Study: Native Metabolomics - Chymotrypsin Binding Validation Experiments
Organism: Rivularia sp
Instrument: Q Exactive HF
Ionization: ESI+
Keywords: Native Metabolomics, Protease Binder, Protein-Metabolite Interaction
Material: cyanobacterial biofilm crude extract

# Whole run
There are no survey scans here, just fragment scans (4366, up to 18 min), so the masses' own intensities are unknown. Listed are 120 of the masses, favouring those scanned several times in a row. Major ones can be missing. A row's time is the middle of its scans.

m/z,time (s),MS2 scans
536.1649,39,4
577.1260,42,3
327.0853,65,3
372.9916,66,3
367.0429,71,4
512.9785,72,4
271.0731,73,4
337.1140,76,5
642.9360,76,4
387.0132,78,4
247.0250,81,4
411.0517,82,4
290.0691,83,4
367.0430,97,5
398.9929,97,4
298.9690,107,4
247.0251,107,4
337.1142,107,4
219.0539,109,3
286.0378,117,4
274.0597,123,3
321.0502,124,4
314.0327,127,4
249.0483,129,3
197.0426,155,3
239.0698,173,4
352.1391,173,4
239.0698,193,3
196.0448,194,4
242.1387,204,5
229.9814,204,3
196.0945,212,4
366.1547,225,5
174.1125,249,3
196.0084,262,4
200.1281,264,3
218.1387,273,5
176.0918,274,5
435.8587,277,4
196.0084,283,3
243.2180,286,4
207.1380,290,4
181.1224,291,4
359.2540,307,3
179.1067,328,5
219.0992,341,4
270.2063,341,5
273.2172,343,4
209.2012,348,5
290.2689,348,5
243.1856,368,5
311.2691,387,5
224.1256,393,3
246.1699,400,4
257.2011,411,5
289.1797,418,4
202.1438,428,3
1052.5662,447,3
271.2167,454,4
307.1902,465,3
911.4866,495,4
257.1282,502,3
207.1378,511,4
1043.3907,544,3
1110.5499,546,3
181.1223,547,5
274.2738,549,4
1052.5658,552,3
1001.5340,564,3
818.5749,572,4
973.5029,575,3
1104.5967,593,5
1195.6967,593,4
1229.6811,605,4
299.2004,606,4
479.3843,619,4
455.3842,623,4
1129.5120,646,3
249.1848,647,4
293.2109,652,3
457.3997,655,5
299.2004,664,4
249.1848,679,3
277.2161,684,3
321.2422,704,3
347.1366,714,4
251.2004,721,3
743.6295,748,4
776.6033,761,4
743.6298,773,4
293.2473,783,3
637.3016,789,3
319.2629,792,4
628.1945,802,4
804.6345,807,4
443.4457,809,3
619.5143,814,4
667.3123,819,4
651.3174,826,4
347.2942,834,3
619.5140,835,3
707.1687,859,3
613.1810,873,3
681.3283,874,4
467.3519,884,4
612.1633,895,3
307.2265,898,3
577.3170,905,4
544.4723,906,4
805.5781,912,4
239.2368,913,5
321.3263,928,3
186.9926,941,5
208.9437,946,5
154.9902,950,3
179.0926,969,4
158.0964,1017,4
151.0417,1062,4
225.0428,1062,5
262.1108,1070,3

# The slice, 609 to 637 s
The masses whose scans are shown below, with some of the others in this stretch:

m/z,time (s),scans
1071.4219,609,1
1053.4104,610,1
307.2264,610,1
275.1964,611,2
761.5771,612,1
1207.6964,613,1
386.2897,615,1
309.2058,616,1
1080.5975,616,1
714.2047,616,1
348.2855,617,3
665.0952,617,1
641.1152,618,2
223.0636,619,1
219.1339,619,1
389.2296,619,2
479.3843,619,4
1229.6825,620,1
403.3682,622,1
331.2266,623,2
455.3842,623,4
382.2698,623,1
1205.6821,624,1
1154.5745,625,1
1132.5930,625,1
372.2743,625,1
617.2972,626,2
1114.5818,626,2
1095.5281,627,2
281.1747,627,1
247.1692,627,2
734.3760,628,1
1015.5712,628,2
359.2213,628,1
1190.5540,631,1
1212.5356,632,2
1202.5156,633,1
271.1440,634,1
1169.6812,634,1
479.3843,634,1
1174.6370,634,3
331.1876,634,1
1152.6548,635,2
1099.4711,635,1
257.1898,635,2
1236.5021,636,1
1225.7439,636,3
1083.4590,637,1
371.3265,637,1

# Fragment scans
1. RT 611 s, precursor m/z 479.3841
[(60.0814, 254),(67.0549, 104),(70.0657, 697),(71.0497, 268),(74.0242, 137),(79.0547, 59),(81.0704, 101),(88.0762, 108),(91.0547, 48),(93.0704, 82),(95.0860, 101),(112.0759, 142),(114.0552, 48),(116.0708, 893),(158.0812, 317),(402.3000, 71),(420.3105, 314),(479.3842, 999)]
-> Ion formula probably C28H51N2O4+. Confidence 0.79. Class: Carboxylic acids and derivatives.
Fragment ions: 60.0814 C3H10N+ | 67.0549 C5H7+ | 70.0657 C4H8N+ | 71.0497 C4H7O+ | 74.0242 C2H4NO2+ | 79.0547 C6H7+ | 81.0704 C6H9+ | 88.0762 C4H10NO+ | 91.0547 C7H7+ | 93.0704 C7H9+ | 95.0860 C7H11+ | 112.0759 C6H10NO+ | 114.0552 C5H8NO2+ | 116.0708 C5H10NO2+ | 158.0812 C7H12NO3+ | 479.3842 precursor

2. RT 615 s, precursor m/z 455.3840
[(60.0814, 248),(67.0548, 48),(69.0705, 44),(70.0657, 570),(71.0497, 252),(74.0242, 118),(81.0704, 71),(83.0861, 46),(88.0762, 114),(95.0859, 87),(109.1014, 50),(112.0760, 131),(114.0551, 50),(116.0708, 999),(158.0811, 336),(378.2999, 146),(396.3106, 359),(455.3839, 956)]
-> Ion formula probably C26H51N2O4+. Confidence 0.74. Class: Carboxylic acids and derivatives.
Fragment ions: 60.0814 C3H10N+ | 67.0548 C5H7+ | 69.0705 C5H9+ | 70.0657 C4H8N+ | 71.0497 C4H7O+ | 74.0242 C2H4NO2+ | 81.0704 C6H9+ | 83.0861 C6H11+ | 88.0762 C4H10NO+ | 95.0859 C7H11+ | 109.1014 C8H13+ | 112.0760 C6H10NO+ | 114.0551 C5H8NO2+ | 116.0708 C5H10NO2+ | 158.0811 C7H12NO3+ | 455.3839 precursor

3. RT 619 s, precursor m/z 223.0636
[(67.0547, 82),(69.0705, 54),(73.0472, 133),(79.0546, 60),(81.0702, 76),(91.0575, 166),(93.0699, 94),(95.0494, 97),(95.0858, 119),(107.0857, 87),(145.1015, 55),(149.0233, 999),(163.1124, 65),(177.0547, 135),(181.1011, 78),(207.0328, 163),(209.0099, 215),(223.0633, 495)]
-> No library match. Formula: undetermined. Fragments with one fitting formula: 107.0857 C8H11+, 95.0858 C7H11+, 95.0494 C6H7O+, 93.0699 C7H9+, 81.0702 C6H9+, 79.0546 C6H7+, 69.0705 C5H9+, 67.0547 C5H7+.

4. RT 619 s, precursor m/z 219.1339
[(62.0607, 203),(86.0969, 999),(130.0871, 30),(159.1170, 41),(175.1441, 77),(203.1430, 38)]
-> C9H19N2O4+; most likely C9H18N2O4 as [M+H]+. No structure assigned. Confidence 0.92. Class: Carboxylic acids and derivatives.
Candidates for C9H18N2O4 [M+H]+, with the chance of each: isoleucylserine, CCC(C)C(N)C(=O)NC(CO)C(=O)O: 18% | none of these: 82%
Fragment ions: 62.0607 C2H8NO+ | 86.0969 C5H12N+ | 175.1441 C8H19N2O2+ (loss of CO2)

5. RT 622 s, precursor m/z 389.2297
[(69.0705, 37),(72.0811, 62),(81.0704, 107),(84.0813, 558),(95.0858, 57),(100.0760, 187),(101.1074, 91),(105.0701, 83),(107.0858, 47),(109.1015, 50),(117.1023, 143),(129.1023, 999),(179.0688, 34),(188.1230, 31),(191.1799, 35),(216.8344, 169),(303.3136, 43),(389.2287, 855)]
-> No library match. Formula candidates: C19H29N6O3+, score 0.10. Fragments with one fitting formula: 129.1023 C6H13N2O+, 117.1023 C5H13N2O+, 109.1015 C8H13+, 105.0701 C8H9+, 101.1074 C5H13N2+, 100.0760 C5H10NO+, 95.0858 C7H11+, 84.0813 C5H10N+, 81.0704 C6H9+, 72.0811 C4H10N+.

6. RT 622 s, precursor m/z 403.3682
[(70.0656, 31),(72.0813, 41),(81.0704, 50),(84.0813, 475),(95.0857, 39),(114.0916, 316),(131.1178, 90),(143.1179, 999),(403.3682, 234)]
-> C26H47N2O+; most likely C26H46N2O as [M+H]+. No structure assigned. Confidence 0.96. Class: Prenol lipids.
Candidates for C26H46N2O [M+H]+, with the chance of each: CC(=O)NCCCCNCC=C(C)CCC=C(C)CCC=C(C)CCC=C(C)C (in silico): 10% | C=C1CCC2C(C)(C)CCCC2(C)C1CCC(C)=CCNCCCCNC(C)=O (in silico): 3% | none of these: 87%
Fragment ions: 72.0813 C4H10N+ | 81.0704 C6H9+ | 84.0813 C5H10N+ | 114.0916 C6H12NO+ | 131.1178 C6H15N2O+ | 143.1179 C7H15N2O+ | 403.3682 precursor

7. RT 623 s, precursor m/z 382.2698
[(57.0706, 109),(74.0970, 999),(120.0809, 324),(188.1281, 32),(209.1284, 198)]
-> Ion formula probably C20H36N3O4+. Confidence 0.59.
Candidates for C20H35N3O4 [M+H]+, with the chance of each: CCN(CC)C(=O)Nc1ccc(OCC(O)CNC(C)(C)C)c(C(C)O)c1 (in silico): 19% | none of these: 81%
Fragment ions: 57.0706 C4H9+ | 74.0970 C4H12N+ | 120.0809 C8H10N+ | 209.1284 C11H17N2O2+

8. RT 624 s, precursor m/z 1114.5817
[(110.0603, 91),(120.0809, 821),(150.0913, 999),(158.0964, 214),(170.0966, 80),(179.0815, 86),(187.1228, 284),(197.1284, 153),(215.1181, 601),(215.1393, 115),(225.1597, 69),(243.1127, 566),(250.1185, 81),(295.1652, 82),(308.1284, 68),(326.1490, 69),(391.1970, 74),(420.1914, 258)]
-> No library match. Formula: undetermined. Fragments with one fitting formula: 170.0966 C12H12N+, 158.0964 C11H12N+, 150.0913 C9H12NO+, 120.0809 C8H10N+, 110.0603 C6H8NO+.

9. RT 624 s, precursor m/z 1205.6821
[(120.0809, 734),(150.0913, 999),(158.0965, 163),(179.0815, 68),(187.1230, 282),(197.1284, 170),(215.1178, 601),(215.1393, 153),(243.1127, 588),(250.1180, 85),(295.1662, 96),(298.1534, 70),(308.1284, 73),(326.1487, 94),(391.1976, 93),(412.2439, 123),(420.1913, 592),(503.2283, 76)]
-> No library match. Formula: undetermined. Fragments with one fitting formula: 158.0965 C11H12N+, 150.0913 C9H12NO+, 120.0809 C8H10N+.

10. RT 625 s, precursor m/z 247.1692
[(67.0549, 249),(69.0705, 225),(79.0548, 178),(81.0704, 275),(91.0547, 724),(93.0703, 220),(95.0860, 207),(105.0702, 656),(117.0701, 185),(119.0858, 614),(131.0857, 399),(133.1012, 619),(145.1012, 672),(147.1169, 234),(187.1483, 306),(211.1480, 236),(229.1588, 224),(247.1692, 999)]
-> Composition C16H23O2+; not identified further. Confidence 1.00.
Fragment ions: 67.0549 C5H7+ | 69.0705 C5H9+ | 79.0548 C6H7+ | 81.0704 C6H9+ | 91.0547 C7H7+ | 93.0703 C7H9+ | 95.0860 C7H11+ | 105.0702 C8H9+ | 117.0701 C9H9+ | 119.0858 C9H11+ | 131.0857 C10H11+ | 133.1012 C10H13+ | 145.1012 C11H13+ | 147.1169 C11H15+ | 187.1483 C14H19+ (loss of C2H4O2) | 211.1480 C16H19+ (loss of 2 H2O) | 229.1588 C16H21O+ (loss of H2O) | 247.1692 precursor

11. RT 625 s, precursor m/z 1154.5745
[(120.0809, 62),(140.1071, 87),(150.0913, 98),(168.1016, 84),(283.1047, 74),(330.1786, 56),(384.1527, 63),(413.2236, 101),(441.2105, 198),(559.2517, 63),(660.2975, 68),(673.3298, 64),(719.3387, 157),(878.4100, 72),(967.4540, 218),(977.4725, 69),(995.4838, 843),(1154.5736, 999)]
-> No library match. Formula: undetermined. Fragments with one fitting formula: 150.0913 C9H12NO+, 140.1071 C8H14NO+, 120.0809 C8H10N+.

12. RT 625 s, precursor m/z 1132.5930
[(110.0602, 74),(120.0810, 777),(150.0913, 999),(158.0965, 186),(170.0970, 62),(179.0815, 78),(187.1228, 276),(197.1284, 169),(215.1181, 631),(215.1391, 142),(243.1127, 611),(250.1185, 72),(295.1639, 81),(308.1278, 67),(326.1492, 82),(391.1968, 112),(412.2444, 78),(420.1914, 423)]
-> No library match. Formula: undetermined. Fragments with one fitting formula: 170.0970 C12H12N+, 158.0965 C11H12N+, 150.0913 C9H12NO+, 120.0810 C8H10N+, 110.0602 C6H8NO+.

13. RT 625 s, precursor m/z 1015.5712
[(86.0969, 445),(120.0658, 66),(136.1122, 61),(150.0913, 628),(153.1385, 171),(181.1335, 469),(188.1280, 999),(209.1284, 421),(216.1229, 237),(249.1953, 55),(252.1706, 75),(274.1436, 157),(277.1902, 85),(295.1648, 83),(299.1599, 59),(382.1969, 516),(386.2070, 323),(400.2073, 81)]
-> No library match. Formula: undetermined. Fragments with one fitting formula: 153.1385 C9H17N2+, 150.0913 C9H12NO+, 136.1122 C9H14N+, 120.0658 C4H10NO3+, 86.0969 C5H12N+.

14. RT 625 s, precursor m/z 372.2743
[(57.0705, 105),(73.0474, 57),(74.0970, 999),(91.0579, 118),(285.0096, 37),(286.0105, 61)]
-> Ion formula probably C20H38NO5+. Confidence 0.60.
Fragment ions: 57.0705 C4H9+ | 74.0970 C4H12N+

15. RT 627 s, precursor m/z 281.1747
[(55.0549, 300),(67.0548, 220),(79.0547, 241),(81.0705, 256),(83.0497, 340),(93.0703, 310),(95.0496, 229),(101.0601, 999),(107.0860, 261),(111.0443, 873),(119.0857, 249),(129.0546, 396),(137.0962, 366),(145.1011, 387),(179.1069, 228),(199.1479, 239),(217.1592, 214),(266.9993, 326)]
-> Composition C16H25O4+; not identified further. Confidence 1.00.
Candidates for C16H24O4 [M+H]+, with the chance of each: CC1CCCC=CC2CC(O)CC2C(O)C=CC(=O)O1: 48% | none of these: 52%
Fragment ions: 55.0549 C4H7+ | 67.0548 C5H7+ | 79.0547 C6H7+ | 81.0705 C6H9+ | 83.0497 C5H7O+ | 93.0703 C7H9+ | 95.0496 C6H7O+ | 101.0601 C5H9O2+ | 107.0860 C8H11+ | 111.0443 C6H7O2+ | 119.0857 C9H11+ | 129.0546 C6H9O3+ | 137.0962 C9H13O+ | 145.1011 C11H13+ | 179.1069 C11H15O2+ | 199.1479 C15H19+ | 217.1592 C15H21O+ (loss of CH2O2 + H2O)

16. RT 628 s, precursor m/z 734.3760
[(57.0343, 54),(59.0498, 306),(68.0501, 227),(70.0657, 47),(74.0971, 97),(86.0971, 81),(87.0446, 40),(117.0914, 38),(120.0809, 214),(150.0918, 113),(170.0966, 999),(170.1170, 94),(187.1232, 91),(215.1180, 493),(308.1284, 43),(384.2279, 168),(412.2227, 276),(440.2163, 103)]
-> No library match. Formula: undetermined. Fragments with one fitting formula: 170.0966 C12H12N+, 150.0918 C9H12NO+, 120.0809 C8H10N+, 86.0971 C5H12N+, 68.0501 C4H6N+.

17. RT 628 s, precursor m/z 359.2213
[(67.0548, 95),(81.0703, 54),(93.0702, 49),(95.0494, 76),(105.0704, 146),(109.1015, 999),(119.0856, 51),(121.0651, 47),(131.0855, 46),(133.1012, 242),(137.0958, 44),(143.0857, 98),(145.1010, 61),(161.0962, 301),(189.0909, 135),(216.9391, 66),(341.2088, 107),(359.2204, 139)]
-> Composition C22H31O4+; not identified further. Confidence 1.00.
Fragment ions: 67.0548 C5H7+ | 81.0703 C6H9+ | 93.0702 C7H9+ | 95.0494 C6H7O+ | 105.0704 C8H9+ | 109.1015 C8H13+ | 119.0856 C9H11+ | 121.0651 C8H9O+ | 131.0855 C10H11+ | 133.1012 C10H13+ | 137.0958 C9H13O+ | 143.0857 C11H11+ | 145.1010 C11H13+ | 161.0962 C11H13O+ | 189.0909 C12H13O2+ | 359.2204 precursor

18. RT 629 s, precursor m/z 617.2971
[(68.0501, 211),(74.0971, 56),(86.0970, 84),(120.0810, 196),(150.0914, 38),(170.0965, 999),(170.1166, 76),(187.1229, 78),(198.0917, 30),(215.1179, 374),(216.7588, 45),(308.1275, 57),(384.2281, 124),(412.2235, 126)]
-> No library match. Formula: undetermined. Fragments with one fitting formula: 170.0965 C12H12N+, 120.0810 C8H10N+, 86.0970 C5H12N+, 68.0501 C4H6N+.

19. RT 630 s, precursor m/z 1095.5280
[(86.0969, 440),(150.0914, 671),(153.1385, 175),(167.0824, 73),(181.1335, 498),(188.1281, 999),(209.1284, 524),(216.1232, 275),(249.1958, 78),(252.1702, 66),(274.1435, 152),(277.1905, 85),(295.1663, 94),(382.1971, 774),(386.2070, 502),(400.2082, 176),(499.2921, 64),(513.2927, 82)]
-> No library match. Formula: undetermined. Fragments with one fitting formula: 167.0824 C8H11N2O2+, 153.1385 C9H17N2+, 150.0914 C9H12NO+, 86.0969 C5H12N+.

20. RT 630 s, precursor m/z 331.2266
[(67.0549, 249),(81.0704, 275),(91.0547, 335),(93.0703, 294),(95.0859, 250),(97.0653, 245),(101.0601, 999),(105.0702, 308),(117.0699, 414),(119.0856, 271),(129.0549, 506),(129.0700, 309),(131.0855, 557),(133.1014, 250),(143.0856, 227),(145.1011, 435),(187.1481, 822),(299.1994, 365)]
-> Composition C21H31O3+; not identified further. Confidence 1.00.
Fragment ions: 67.0549 C5H7+ | 81.0704 C6H9+ | 91.0547 C7H7+ | 93.0703 C7H9+ | 95.0859 C7H11+ | 97.0653 C6H9O+ | 101.0601 C5H9O2+ | 105.0702 C8H9+ | 117.0699 C9H9+ | 119.0856 C9H11+ | 129.0549 C6H9O3+ | 129.0700 C10H9+ | 131.0855 C10H11+ | 133.1014 C10H13+ | 143.0856 C11H11+ | 145.1011 C11H13+ | 187.1481 C14H19+

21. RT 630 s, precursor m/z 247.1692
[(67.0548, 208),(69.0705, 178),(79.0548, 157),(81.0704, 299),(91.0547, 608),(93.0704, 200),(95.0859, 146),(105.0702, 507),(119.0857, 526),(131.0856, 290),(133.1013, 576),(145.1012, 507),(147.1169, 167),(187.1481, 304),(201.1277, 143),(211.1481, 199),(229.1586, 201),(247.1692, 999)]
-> Composition C16H23O2+; not identified further. Confidence 1.00.
Fragment ions: 67.0548 C5H7+ | 69.0705 C5H9+ | 79.0548 C6H7+ | 81.0704 C6H9+ | 91.0547 C7H7+ | 93.0704 C7H9+ | 95.0859 C7H11+ | 105.0702 C8H9+ | 119.0857 C9H11+ | 131.0856 C10H11+ | 133.1013 C10H13+ | 145.1012 C11H13+ | 147.1169 C11H15+ | 187.1481 C14H19+ (loss of C2H4O2) | 201.1277 C14H17O+ (loss of C2H6O) | 211.1481 C16H19+ (loss of 2 H2O) | 229.1586 C16H21O+ (loss of H2O) | 247.1692 precursor

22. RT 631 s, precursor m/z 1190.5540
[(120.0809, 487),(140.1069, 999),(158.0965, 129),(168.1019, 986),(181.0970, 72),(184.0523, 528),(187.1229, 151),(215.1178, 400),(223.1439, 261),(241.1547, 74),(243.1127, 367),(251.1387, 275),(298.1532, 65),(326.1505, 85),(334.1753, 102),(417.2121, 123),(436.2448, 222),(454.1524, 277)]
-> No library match. Formula: undetermined. Fragments with one fitting formula: 158.0965 C11H12N+, 140.1069 C8H14NO+, 120.0809 C8H10N+.

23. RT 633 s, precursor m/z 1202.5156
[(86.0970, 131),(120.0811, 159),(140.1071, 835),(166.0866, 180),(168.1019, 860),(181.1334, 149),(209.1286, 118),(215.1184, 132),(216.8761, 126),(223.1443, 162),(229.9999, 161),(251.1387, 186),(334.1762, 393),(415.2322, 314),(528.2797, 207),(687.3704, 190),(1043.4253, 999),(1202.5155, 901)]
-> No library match. Formula: undetermined. Fragments with one fitting formula: 140.1071 C8H14NO+, 120.0811 C8H10N+, 86.0970 C5H12N+.

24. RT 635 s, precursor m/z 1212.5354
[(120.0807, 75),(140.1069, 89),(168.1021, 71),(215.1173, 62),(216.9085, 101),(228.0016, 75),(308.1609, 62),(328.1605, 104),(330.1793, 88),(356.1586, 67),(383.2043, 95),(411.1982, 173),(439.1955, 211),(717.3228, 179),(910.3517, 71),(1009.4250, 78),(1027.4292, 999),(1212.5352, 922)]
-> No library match. Formula: undetermined. Fragments with one fitting formula: 140.1069 C8H14NO+, 120.0807 C8H10N+.

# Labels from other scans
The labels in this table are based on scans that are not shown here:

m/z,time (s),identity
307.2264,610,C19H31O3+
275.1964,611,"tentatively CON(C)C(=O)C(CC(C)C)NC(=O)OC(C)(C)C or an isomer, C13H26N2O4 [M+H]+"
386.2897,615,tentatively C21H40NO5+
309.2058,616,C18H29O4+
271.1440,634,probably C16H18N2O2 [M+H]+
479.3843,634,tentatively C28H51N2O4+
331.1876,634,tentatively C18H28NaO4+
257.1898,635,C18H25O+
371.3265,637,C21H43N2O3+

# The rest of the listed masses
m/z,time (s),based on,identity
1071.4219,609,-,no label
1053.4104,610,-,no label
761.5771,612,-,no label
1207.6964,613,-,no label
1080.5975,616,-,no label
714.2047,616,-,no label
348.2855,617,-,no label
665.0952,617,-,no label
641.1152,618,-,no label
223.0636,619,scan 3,no label
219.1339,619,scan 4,probably C9H18N2O4 [M+H]+
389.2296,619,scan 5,no label
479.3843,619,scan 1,tentatively C28H51N2O4+
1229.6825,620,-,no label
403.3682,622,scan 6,probably C26H46N2O [M+H]+
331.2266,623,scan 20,C21H31O3+
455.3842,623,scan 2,tentatively C26H51N2O4+
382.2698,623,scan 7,tentatively C20H36N3O4+
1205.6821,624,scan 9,no label
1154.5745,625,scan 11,no label
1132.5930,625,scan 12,no label
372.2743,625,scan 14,tentatively C20H38NO5+
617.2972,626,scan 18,no label
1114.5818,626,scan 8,no label
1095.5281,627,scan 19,no label
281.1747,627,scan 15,C16H25O4+
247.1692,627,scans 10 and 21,C16H23O2+
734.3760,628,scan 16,no label
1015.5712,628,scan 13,no label
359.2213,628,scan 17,C22H31O4+
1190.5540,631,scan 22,no label
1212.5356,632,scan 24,no label
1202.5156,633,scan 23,no label
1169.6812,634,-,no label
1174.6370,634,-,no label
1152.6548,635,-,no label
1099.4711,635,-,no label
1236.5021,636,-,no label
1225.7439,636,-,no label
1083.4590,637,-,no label